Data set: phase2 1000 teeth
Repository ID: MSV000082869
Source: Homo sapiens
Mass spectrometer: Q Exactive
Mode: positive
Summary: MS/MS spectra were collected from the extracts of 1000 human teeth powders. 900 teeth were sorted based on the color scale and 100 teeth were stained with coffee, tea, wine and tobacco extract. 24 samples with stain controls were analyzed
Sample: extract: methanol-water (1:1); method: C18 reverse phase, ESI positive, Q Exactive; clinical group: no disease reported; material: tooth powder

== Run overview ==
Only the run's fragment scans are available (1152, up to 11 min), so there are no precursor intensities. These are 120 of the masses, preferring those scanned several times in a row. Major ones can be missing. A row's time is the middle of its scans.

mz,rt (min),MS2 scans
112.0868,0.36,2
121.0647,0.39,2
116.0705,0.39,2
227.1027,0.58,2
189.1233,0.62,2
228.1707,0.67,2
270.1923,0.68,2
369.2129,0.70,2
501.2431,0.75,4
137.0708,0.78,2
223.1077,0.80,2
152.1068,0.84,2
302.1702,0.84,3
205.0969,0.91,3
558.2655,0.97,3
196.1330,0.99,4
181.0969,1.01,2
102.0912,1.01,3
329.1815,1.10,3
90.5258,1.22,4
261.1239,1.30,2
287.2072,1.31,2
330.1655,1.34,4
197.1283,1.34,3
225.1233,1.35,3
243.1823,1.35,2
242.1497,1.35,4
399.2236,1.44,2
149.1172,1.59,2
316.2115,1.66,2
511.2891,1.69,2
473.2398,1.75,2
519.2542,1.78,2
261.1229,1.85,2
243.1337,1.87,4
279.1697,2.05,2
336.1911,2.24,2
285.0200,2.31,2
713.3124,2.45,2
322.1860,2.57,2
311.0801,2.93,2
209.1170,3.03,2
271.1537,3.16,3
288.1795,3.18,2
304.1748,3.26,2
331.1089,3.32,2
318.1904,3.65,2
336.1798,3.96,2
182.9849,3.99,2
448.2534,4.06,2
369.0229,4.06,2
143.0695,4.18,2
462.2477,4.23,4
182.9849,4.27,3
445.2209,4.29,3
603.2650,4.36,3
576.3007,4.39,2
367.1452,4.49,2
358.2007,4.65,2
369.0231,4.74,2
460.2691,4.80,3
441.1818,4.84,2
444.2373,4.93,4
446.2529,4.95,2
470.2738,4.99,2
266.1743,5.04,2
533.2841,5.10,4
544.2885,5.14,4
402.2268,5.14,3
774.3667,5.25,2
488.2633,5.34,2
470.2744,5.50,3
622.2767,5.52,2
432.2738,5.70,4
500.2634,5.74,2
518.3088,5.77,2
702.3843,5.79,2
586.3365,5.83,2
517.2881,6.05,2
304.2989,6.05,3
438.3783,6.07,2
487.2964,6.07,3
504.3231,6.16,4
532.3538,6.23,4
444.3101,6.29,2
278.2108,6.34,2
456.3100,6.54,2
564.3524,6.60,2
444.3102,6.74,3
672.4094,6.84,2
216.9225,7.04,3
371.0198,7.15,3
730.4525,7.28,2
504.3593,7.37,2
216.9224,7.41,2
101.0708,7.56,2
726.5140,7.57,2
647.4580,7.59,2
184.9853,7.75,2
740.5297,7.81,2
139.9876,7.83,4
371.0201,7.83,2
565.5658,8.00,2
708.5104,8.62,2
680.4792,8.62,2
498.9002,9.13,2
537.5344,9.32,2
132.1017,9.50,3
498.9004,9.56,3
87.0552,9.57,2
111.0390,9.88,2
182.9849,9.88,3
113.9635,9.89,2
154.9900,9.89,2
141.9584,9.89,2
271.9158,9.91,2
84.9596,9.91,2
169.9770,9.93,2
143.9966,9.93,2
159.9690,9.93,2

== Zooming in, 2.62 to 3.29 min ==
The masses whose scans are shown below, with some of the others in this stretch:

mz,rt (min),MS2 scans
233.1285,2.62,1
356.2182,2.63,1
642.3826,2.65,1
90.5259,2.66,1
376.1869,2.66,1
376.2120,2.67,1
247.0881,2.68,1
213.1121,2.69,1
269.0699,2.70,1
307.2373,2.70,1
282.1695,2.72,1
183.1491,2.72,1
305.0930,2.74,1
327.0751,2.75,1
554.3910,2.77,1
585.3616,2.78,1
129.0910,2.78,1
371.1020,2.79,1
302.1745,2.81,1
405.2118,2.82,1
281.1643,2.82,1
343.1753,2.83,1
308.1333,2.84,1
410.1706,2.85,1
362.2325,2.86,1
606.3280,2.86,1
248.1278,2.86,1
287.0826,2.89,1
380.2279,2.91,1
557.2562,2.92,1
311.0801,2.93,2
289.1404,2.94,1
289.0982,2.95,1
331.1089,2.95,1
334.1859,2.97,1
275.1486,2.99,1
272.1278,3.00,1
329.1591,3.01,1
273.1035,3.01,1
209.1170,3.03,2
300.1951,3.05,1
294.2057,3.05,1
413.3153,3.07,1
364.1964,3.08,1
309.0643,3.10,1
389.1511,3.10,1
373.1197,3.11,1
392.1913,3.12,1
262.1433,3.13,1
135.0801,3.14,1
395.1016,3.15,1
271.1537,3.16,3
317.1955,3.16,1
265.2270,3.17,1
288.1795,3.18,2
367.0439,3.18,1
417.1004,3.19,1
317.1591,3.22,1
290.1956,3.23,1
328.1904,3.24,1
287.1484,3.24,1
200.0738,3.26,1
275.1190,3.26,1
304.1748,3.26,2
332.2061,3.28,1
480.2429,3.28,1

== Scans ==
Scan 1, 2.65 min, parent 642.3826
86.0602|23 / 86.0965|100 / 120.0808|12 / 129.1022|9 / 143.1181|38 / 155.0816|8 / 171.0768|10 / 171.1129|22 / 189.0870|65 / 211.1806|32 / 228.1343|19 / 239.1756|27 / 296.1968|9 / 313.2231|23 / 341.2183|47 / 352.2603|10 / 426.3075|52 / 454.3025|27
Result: Likely formula C29H51N7O9 ([M+H]+, ion C29H52N7O9+). Confidence 0.77. Likely class: Carboxylic acids and derivatives.
Peak formulas, by exact mass:
m/z 86.0602 C4H8NO+
m/z 86.0965 C5H12N+
m/z 120.0808 C8H10N+
m/z 129.1022 C6H13N2O+
m/z 143.1181 C7H15N2O+
m/z 155.0816 C7H11N2O2+
m/z 171.0768 C7H11N2O3+
m/z 171.1129 C8H15N2O2+
m/z 189.0870 C7H13N2O4+
m/z 211.1806 C12H23N2O+
m/z 228.1343 C10H18N3O3+
m/z 239.1756 C13H23N2O2+
m/z 296.1968 C15H26N3O3+
m/z 313.2231 C15H29N4O3+
m/z 352.2603 C19H34N3O3+

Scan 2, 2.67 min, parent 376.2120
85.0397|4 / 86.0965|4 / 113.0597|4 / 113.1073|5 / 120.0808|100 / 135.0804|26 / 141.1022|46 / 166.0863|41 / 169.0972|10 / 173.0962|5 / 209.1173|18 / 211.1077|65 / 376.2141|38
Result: [M+H]+ of C21H29NO5, probably CC(C)(c1ccc(OCC(O)CN)cc1)c1ccc(OCC(O)CO)cc1. Confidence 0.70. Likely class: Benzene and substituted derivatives. This scan alone may not settle the call.
Structure candidates for C21H29NO5 [M+H]+, most likely first:
CC(C)(c1ccc(OCC(O)CN)cc1)c1ccc(OCC(O)CO)cc1 70%
something else 30%
Peak formulas, by exact mass:
m/z 86.0965 C5H12N+
m/z 120.0808 C8H10N+
m/z 135.0804 C9H11O+
m/z 166.0863 C9H12NO2+
m/z 173.0962 C12H13O+
m/z 209.1173 C12H17O3+
m/z 376.2141 C21H30NO5+ (precursor)

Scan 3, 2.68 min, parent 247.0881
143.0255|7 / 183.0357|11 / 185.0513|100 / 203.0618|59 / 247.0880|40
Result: Ranked ion formulas (unconfirmed): C14H16O2P+, score 0.84; C10H13F2N2O3+, score 0.11.

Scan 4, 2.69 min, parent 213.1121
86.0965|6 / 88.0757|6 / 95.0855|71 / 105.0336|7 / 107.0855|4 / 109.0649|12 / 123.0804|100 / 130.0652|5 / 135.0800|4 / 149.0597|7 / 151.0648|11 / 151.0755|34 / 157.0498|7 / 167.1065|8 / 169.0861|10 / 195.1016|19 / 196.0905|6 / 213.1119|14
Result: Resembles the [M+H]+ spectrum of Cantharidin (CC12C(=O)OC(=O)C1(C)C1CCC2O1, m/z 197.0808); the precursor differs by +CH4. Ion C11H17O4+, neutral C11H16O4. The formula is firmer than the structure.
Peak formulas, by exact mass:
m/z 95.0855 C7H11+
m/z 107.0855 C8H11+
m/z 109.0649 C7H9O+
m/z 123.0804 C8H11O+ loss of C3H6O3
m/z 151.0755 C9H11O2+ loss of C2H6O2
m/z 167.1065 C10H15O2+ loss of CH2O2
m/z 169.0861 C9H13O3+ loss of C2H4O
m/z 195.1016 C11H15O3+ loss of H2O
m/z 213.1119 C11H17O4+ (precursor)

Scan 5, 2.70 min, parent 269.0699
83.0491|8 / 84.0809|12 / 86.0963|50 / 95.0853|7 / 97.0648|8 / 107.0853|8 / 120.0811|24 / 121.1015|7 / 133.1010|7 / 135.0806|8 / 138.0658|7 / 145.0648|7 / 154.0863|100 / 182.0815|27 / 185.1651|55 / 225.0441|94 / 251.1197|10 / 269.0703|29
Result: Ion formula probably C10H13N4O3S+. This scan alone may not settle the call. Confidence 0.79.
Peak formulas, by exact mass:
m/z 83.0491 C5H7O+
m/z 84.0809 C5H10N+
m/z 95.0853 C7H11+
m/z 97.0648 C6H9O+
m/z 107.0853 C8H11+
m/z 120.0811 C8H10N+
m/z 138.0658 C6H8N3O+
m/z 154.0863 C8H12NO2+
m/z 182.0815 C9H12NO3+ loss of CHN3S
m/z 225.0441 C8H9N4O2S+ loss of C2H4O
m/z 269.0703 C10H13N4O3S+ (precursor)

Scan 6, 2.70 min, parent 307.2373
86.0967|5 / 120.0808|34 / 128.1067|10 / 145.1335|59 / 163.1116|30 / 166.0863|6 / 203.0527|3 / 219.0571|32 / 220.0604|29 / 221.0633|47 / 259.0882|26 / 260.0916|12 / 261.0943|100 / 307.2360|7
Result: Ion formula probably C18H31N2O2+. Some main peaks are unassigned, so the spectrum may be mixed.

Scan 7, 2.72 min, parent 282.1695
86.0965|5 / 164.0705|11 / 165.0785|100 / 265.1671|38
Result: Ion formula probably C15H24NO4+. Confidence 0.71.
Peak formulas, by exact mass:
m/z 86.0965 C5H12N+
m/z 164.0705 C9H10NO2+
m/z 165.0785 C9H11NO2+•
m/z 265.1671 C15H23NO3+•

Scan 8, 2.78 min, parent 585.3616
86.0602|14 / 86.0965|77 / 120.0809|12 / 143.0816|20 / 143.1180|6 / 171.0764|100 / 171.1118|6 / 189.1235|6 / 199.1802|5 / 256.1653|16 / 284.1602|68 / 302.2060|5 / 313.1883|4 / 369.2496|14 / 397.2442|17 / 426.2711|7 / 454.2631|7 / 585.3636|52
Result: Likely formula C27H48N6O8 ([M+H]+, ion C27H49N6O8+). Confidence 0.94.
Peak formulas, by exact mass:
m/z 86.0602 C4H8NO+
m/z 86.0965 C5H12N+
m/z 120.0809 C8H10N+
m/z 143.0816 C6H11N2O2+
m/z 143.1180 C7H15N2O+
m/z 171.0764 C7H11N2O3+
m/z 171.1118 C8H15N2O2+
m/z 189.1235 C8H17N2O3+
m/z 199.1802 C11H23N2O+
m/z 256.1653 C12H22N3O3+
m/z 284.1602 C13H22N3O4+
m/z 397.2442 C19H33N4O5+
m/z 426.2711 C20H36N5O5+
m/z 585.3636 C27H49N6O8+ (precursor)

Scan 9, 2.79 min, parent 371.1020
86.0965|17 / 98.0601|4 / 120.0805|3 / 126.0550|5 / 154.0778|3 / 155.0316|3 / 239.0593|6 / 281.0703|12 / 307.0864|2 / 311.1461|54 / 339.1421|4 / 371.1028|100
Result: Precursor loses C5H8O4 to 239.0593. Low-mass fragments fit 126.0550 C6H8NO2+, 120.0805 C8H10N+, 98.0601 C5H8NO+, 86.0965 C5H12N+.

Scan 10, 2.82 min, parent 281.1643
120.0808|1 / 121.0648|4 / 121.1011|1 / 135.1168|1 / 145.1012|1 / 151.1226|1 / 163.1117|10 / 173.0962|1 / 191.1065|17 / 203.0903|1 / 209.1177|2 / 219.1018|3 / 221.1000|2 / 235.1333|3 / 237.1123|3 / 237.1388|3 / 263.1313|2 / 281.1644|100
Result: Ion formula probably C18H21N2O+.

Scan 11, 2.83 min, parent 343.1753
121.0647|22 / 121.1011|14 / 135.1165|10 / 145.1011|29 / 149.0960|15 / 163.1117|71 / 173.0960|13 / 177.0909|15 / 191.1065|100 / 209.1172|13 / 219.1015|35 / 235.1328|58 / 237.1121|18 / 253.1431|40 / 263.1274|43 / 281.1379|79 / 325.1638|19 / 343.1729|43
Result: Composition C17H27O7+; not identified further. Confidence 1.00.
Peak formulas, by exact mass:
m/z 121.0647 C8H9O+
m/z 121.1011 C9H13+
m/z 135.1165 C10H15+
m/z 145.1011 C11H13+
m/z 149.0960 C10H13O+
m/z 163.1117 C11H15O+
m/z 173.0960 C12H13O+
m/z 177.0909 C11H13O2+
m/z 191.1065 C12H15O2+
m/z 209.1172 C12H17O3+
m/z 235.1328 C14H19O3+
m/z 237.1121 C13H17O4+
m/z 253.1431 C14H21O4+ loss of C3H6O3
m/z 263.1274 C15H19O4+
m/z 281.1379 C15H21O5+ loss of C2H6O2
m/z 325.1638 C17H25O6+ loss of H2O
m/z 343.1729 C17H27O7+ (precursor)

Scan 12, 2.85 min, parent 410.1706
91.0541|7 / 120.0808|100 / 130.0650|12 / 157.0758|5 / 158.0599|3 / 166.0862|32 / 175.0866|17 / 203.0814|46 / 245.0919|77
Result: Likely formula C22H23N3O5 ([M+H]+, ion C22H24N3O5+). Confidence 0.81. Likely class: Carboxylic acids and derivatives.
Structure candidates for C22H23N3O5 [M+H]+, most likely first:
O=C(CC1NC(=O)C(Cc2ccccc2)NC1=O)NC(Cc1ccccc1)C(=O)O (in silico) 17%
something else 83%
Peak formulas, by exact mass:
m/z 91.0541 C7H7+
m/z 120.0808 C8H10N+
m/z 130.0650 C9H8N+
m/z 157.0758 C10H9N2+
m/z 166.0862 C9H12NO2+
m/z 175.0866 C10H11N2O+
m/z 203.0814 C11H11N2O2+
m/z 245.0919 C13H13N2O3+

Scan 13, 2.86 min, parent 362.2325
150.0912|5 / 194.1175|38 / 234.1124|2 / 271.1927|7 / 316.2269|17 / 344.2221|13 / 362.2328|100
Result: Likely formula C21H31NO4 ([M+H]+, ion C21H32NO4+). Confidence 0.96.
Peak formulas, by exact mass:
m/z 150.0912 C9H12NO+
m/z 194.1175 C11H16NO2+
m/z 234.1124 C13H16NO3+
m/z 271.1927 C18H25NO+•
m/z 316.2269 C20H30NO2+ loss of CH2O2
m/z 344.2221 C21H30NO3+ loss of H2O
m/z 362.2328 C21H32NO4+ (precursor)

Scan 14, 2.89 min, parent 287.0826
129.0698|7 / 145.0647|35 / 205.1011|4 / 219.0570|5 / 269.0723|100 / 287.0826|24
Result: Precursor loses H2O to 269.0723. Ranked ion formulas (unconfirmed): C17H16ClO2+, score 0.81; C16H16O3P+, score 0.18. Top candidate: [M+H]+ of C17H15ClO2. Assuming C17H16ClO2+: fragments: 269.0723 C17H14ClO+, 219.0570 C13H12ClO+, 205.1011 C16H13+, 145.0647 C10H9O+, 129.0698 C10H9+.

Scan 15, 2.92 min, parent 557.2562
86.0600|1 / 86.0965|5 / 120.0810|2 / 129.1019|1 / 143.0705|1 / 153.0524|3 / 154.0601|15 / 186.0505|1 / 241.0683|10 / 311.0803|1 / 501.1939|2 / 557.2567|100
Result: Precursor loses C4H8 to 501.1939. Low-mass fragments fit 143.0705 C7H11O3+, 120.0810 C8H10N+, 86.0965 C5H12N+, 86.0600 C4H8NO+.

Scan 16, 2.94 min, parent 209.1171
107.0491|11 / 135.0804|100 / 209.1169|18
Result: Composition C12H17O3+; not identified further. Confidence 0.99.
Peak formulas, by exact mass:
m/z 107.0491 C7H7O+
m/z 135.0804 C9H11O+ loss of C3H6O2
m/z 209.1169 C12H17O3+ (precursor)

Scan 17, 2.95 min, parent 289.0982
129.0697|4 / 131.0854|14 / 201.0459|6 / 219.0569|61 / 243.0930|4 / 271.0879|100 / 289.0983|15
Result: Likely formula C16H17O3P ([M+H]+, ion C16H18O3P+). Confidence 0.91. Likely class: Benzene and substituted derivatives.
Structure candidates for C16H17O3P [M+H]+, most likely first:
3-diphenylphosphoryl-2-methylpropanoic acid, CC(CP(=O)(c1ccccc1)c1ccccc1)C(=O)O 17%
2-diphenylphosphorylbutanoic acid, CCC(C(=O)O)P(=O)(c1ccccc1)c1ccccc1 12%
2-diphenylphosphoryl-1-[(2S)-oxiran-2-yl]ethanol, O=P(CC(O)C1CO1)(c1ccccc1)c1ccccc1 8%
4-diphenylphosphorylbut-3-ene-1,2-diol, O=P(C=CC(O)CO)(c1ccccc1)c1ccccc1 7%
something else 56%
Peak formulas, by exact mass:
m/z 129.0697 C10H9+
m/z 131.0854 C10H11+
m/z 289.0983 C16H18O3P+ (precursor)

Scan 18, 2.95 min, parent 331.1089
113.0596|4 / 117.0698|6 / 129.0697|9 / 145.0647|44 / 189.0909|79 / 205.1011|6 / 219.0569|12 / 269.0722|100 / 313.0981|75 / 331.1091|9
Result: Ion formula probably C17H16FN2O4+. This scan alone may not settle the call. Confidence 0.71.
Peak formulas, by exact mass:
m/z 117.0698 C9H9+
m/z 129.0697 C10H9+
m/z 145.0647 C10H9O+
m/z 189.0909 C12H13O2+
m/z 219.0569 C11H8FN2O2+
m/z 269.0722 C15H10FN2O2+ loss of C2H6O2
m/z 313.0981 C17H14FN2O3+ loss of H2O
m/z 331.1091 C17H16FN2O4+ (precursor)

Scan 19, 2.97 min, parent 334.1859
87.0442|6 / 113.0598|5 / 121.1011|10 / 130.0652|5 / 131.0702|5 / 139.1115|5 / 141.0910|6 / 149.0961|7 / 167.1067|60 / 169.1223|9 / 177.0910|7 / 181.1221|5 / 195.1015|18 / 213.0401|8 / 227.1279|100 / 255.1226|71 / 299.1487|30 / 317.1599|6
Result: Likely formula C15H24O7 ([M+NH4]+, ion C15H28NO7+). Confidence 0.99.
Peak formulas, by exact mass:
m/z 87.0442 C4H7O2+
m/z 113.0598 C6H9O2+
m/z 121.1011 C9H13+
m/z 131.0702 C6H11O3+
m/z 139.1115 C9H15O+
m/z 141.0910 C8H13O2+
m/z 149.0961 C10H13O+
m/z 167.1067 C10H15O2+
m/z 169.1223 C10H17O2+
m/z 177.0910 C11H13O2+
m/z 181.1221 C11H17O2+
m/z 227.1279 C12H19O4+
m/z 255.1226 C13H19O5+
m/z 299.1487 C15H23O6+ loss of H2O + NH3
m/z 317.1599 C15H25O7+ loss of NH3

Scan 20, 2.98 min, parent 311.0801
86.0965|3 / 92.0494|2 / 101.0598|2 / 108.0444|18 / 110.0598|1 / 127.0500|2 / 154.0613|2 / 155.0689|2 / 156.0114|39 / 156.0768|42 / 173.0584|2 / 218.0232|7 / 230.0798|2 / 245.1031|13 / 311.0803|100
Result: Comes out with scan 17, and together they fit one molecule, C16H17O3P, as [M+H]+ there and [M+Na]+ here. Without that clue: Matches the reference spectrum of Sulfadimethoxine. Formula C12H14N4O4S, ion [M+H]+, structure COc1cc(NS(=O)(=O)c2ccc(N)cc2)nc(OC)n1.
Peak formulas, by exact mass:
m/z 92.0494 C6H6N+
m/z 108.0444 C6H6NO+
m/z 110.0598 C6H8NO+
m/z 127.0500 C5H7N2O2+
m/z 154.0613 C6H8N3O2+
m/z 156.0114 C6H6NO2S+
m/z 156.0768 C6H10N3O2+
m/z 218.0232 C6H8N3O4S+ loss of C6H7N
m/z 245.1031 C12H13N4O2+ loss of H2O2S
m/z 311.0803 C12H15N4O4S+ (precursor)

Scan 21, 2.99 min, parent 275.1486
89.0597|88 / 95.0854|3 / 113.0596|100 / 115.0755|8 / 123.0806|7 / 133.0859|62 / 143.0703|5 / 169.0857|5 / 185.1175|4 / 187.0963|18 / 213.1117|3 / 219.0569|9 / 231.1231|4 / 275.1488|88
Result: Composition C13H23O6+; not identified further. Confidence 0.94.
Peak formulas, by exact mass:
m/z 89.0597 C4H9O2+
m/z 113.0596 C6H9O2+
m/z 115.0755 C6H11O2+
m/z 123.0806 C8H11O+
m/z 133.0859 C6H13O3+
m/z 143.0703 C7H11O3+
m/z 169.0857 C9H13O3+
m/z 187.0963 C9H15O4+ loss of C4H8O2
m/z 275.1488 C13H23O6+ (precursor)

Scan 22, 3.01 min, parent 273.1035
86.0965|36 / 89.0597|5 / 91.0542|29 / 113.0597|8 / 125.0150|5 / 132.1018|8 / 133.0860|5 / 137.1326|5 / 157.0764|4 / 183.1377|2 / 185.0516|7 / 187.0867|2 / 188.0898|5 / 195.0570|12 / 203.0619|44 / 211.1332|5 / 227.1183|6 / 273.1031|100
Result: Precursor loses C6H6 to 195.0570. Low-mass fragments fit 91.0542 C7H7+, 86.0965 C5H12N+.

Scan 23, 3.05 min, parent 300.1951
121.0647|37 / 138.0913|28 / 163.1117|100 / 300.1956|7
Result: Likely formula C19H25NO2 ([M+H]+, ion C19H26NO2+). Confidence 0.89.
Peak formulas, by exact mass:
m/z 121.0647 C8H9O+
m/z 138.0913 C8H12NO+
m/z 163.1117 C11H15O+
m/z 300.1956 C19H26NO2+ (precursor)

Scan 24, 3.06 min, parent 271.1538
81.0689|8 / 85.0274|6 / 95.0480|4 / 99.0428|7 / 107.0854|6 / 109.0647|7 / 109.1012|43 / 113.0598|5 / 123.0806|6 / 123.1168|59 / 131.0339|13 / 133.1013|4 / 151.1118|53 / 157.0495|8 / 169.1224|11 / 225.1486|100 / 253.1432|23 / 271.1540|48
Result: Composition C14H23O5+; not identified further. Confidence 0.99.
Peak formulas, by exact mass:
m/z 81.0689 C6H9+
m/z 85.0274 C4H5O2+
m/z 107.0854 C8H11+
m/z 109.0647 C7H9O+
m/z 109.1012 C8H13+
m/z 113.0598 C6H9O2+
m/z 123.0806 C8H11O+
m/z 123.1168 C9H15+
m/z 131.0339 C5H7O4+
m/z 133.1013 C10H13+
m/z 151.1118 C10H15O+
m/z 157.0495 C7H9O4+
m/z 169.1224 C10H17O2+
m/z 225.1486 C13H21O3+ loss of CH2O2
m/z 253.1432 C14H21O4+ loss of H2O
m/z 271.1540 C14H23O5+ (precursor)

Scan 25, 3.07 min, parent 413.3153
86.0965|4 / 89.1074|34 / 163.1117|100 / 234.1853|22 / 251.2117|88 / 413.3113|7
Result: Likely formula C26H40N2O2 ([M+H]+, ion C26H41N2O2+). Confidence 1.00. Likely class: Benzene and substituted derivatives.
Peak formulas, by exact mass:
m/z 89.1074 C4H13N2+
m/z 163.1117 C11H15O+
m/z 234.1853 C15H24NO+
m/z 251.2117 C15H27N2O+
m/z 413.3113 C26H41N2O2+ (precursor)

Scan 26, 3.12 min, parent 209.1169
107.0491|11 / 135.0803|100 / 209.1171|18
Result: Composition C12H17O3+; not identified further. Confidence 0.99.
Peak formulas, by exact mass:
m/z 107.0491 C7H7O+
m/z 135.0803 C9H11O+ loss of C3H6O2
m/z 209.1171 C12H17O3+ (precursor)

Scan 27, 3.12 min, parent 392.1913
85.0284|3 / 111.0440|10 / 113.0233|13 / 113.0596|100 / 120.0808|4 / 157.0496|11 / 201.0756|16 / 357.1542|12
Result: Likely formula C17H26O9 ([M+NH4]+, ion C17H30NO9+). Confidence 0.98.
Peak formulas, by exact mass:
m/z 111.0440 C6H7O2+
m/z 113.0233 C5H5O3+
m/z 113.0596 C6H9O2+
m/z 157.0496 C7H9O4+
m/z 201.0756 C9H13O5+
m/z 357.1542 C17H25O8+ loss of H2O + NH3

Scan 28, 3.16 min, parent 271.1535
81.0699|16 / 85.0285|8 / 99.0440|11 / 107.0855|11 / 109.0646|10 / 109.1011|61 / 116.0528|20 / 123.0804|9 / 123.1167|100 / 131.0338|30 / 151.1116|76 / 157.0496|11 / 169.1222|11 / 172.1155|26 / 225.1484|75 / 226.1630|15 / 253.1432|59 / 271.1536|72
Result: Composition C14H23O5+; not identified further. Confidence 0.99.
Peak formulas, by exact mass:
m/z 81.0699 C6H9+
m/z 85.0285 C4H5O2+
m/z 99.0440 C5H7O2+
m/z 107.0855 C8H11+
m/z 109.0646 C7H9O+
m/z 109.1011 C8H13+
m/z 123.0804 C8H11O+
m/z 123.1167 C9H15+
m/z 131.0338 C5H7O4+
m/z 151.1116 C10H15O+
m/z 157.0496 C7H9O4+
m/z 169.1222 C10H17O2+
m/z 225.1484 C13H21O3+ loss of CH2O2
m/z 253.1432 C14H21O4+ loss of H2O
m/z 271.1536 C14H23O5+ (precursor)

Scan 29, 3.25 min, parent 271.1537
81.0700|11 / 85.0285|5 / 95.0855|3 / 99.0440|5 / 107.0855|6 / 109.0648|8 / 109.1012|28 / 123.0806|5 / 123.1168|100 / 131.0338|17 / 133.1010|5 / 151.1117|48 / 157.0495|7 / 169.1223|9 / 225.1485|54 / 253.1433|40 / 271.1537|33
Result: Composition C14H23O5+; not identified further. Confidence 0.99.
Peak formulas, by exact mass:
m/z 81.0700 C6H9+
m/z 85.0285 C4H5O2+
m/z 99.0440 C5H7O2+
m/z 107.0855 C8H11+
m/z 109.0648 C7H9O+
m/z 109.1012 C8H13+
m/z 123.0806 C8H11O+
m/z 123.1168 C9H15+
m/z 131.0338 C5H7O4+
m/z 133.1010 C10H13+
m/z 151.1117 C10H15O+
m/z 157.0495 C7H9O4+
m/z 169.1223 C10H17O2+
m/z 225.1485 C13H21O3+ loss of CH2O2
m/z 253.1433 C14H21O4+ loss of H2O
m/z 271.1537 C14H23O5+ (precursor)

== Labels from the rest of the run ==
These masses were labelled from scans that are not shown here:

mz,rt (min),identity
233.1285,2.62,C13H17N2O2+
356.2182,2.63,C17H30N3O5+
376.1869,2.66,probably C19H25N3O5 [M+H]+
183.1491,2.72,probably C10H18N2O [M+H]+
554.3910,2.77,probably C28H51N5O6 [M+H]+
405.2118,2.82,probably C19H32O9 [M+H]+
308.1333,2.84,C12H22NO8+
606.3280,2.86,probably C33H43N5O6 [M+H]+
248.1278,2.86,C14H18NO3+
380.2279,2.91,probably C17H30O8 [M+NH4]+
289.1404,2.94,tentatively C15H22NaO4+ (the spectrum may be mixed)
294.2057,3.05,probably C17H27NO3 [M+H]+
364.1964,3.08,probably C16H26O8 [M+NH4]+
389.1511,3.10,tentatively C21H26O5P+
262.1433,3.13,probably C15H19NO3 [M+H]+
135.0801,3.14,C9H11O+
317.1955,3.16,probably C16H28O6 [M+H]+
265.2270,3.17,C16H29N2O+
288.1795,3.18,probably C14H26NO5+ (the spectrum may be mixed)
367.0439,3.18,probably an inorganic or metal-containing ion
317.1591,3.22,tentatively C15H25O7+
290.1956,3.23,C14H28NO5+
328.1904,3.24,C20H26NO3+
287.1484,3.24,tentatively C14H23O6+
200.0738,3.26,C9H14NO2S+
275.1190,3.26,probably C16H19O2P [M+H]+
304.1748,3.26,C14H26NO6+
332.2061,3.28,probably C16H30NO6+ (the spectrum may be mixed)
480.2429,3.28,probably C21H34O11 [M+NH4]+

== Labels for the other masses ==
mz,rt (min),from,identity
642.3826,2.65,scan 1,probably C29H51N7O9 [M+H]+
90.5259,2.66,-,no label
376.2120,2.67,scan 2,"likely CC(C)(c1ccc(OCC(O)CN)cc1)c1ccc(OCC(O)CO)cc1, C21H29NO5 [M+H]+, usually a lab contaminant"
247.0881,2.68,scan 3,no label
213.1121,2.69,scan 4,probably C11H16O4 [M+H]+
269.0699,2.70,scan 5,tentatively C10H13N4O3S+
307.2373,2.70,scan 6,tentatively C18H31N2O2+ (the spectrum may be mixed)
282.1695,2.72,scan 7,tentatively C15H24NO4+
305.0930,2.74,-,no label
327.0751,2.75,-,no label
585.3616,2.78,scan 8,probably C27H48N6O8 [M+H]+
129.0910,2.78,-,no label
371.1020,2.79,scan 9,no label
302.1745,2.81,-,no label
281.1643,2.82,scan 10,tentatively C18H21N2O+
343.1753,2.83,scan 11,C17H27O7+
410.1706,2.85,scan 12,probably C22H23N3O5 [M+H]+
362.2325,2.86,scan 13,probably C21H31NO4 [M+H]+
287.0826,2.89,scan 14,no label
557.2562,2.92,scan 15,no label
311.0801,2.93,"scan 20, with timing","putatively Sulfadimethoxine, C12H14N4O4S [M+H]+, often an added standard, though it may just be [M+Na]+ of the molecule that gives 289.0982 (C16H17O3P)"
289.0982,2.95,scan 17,probably C16H17O3P [M+H]+
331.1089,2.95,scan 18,tentatively C17H16FN2O4+
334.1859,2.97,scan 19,probably C15H24O7 [M+NH4]+
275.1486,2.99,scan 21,C13H23O6+
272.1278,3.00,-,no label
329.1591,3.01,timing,probably [M+H-H2O]+ of the molecule that gives 364.1964 (C16H26O8)
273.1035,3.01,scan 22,no label
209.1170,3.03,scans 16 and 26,C12H17O3+
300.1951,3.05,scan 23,probably C19H25NO2 [M+H]+
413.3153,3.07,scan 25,probably C26H40N2O2 [M+H]+
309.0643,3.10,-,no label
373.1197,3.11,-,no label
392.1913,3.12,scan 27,probably C17H26O9 [M+NH4]+
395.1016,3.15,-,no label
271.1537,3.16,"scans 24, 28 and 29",C14H23O5+
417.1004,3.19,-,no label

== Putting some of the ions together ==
- At 3.08 min, 2 masses probably come from one molecule, C16H26O8: 364.1964 [M+NH4]+ and 329.1591 [M+H-H2O]+.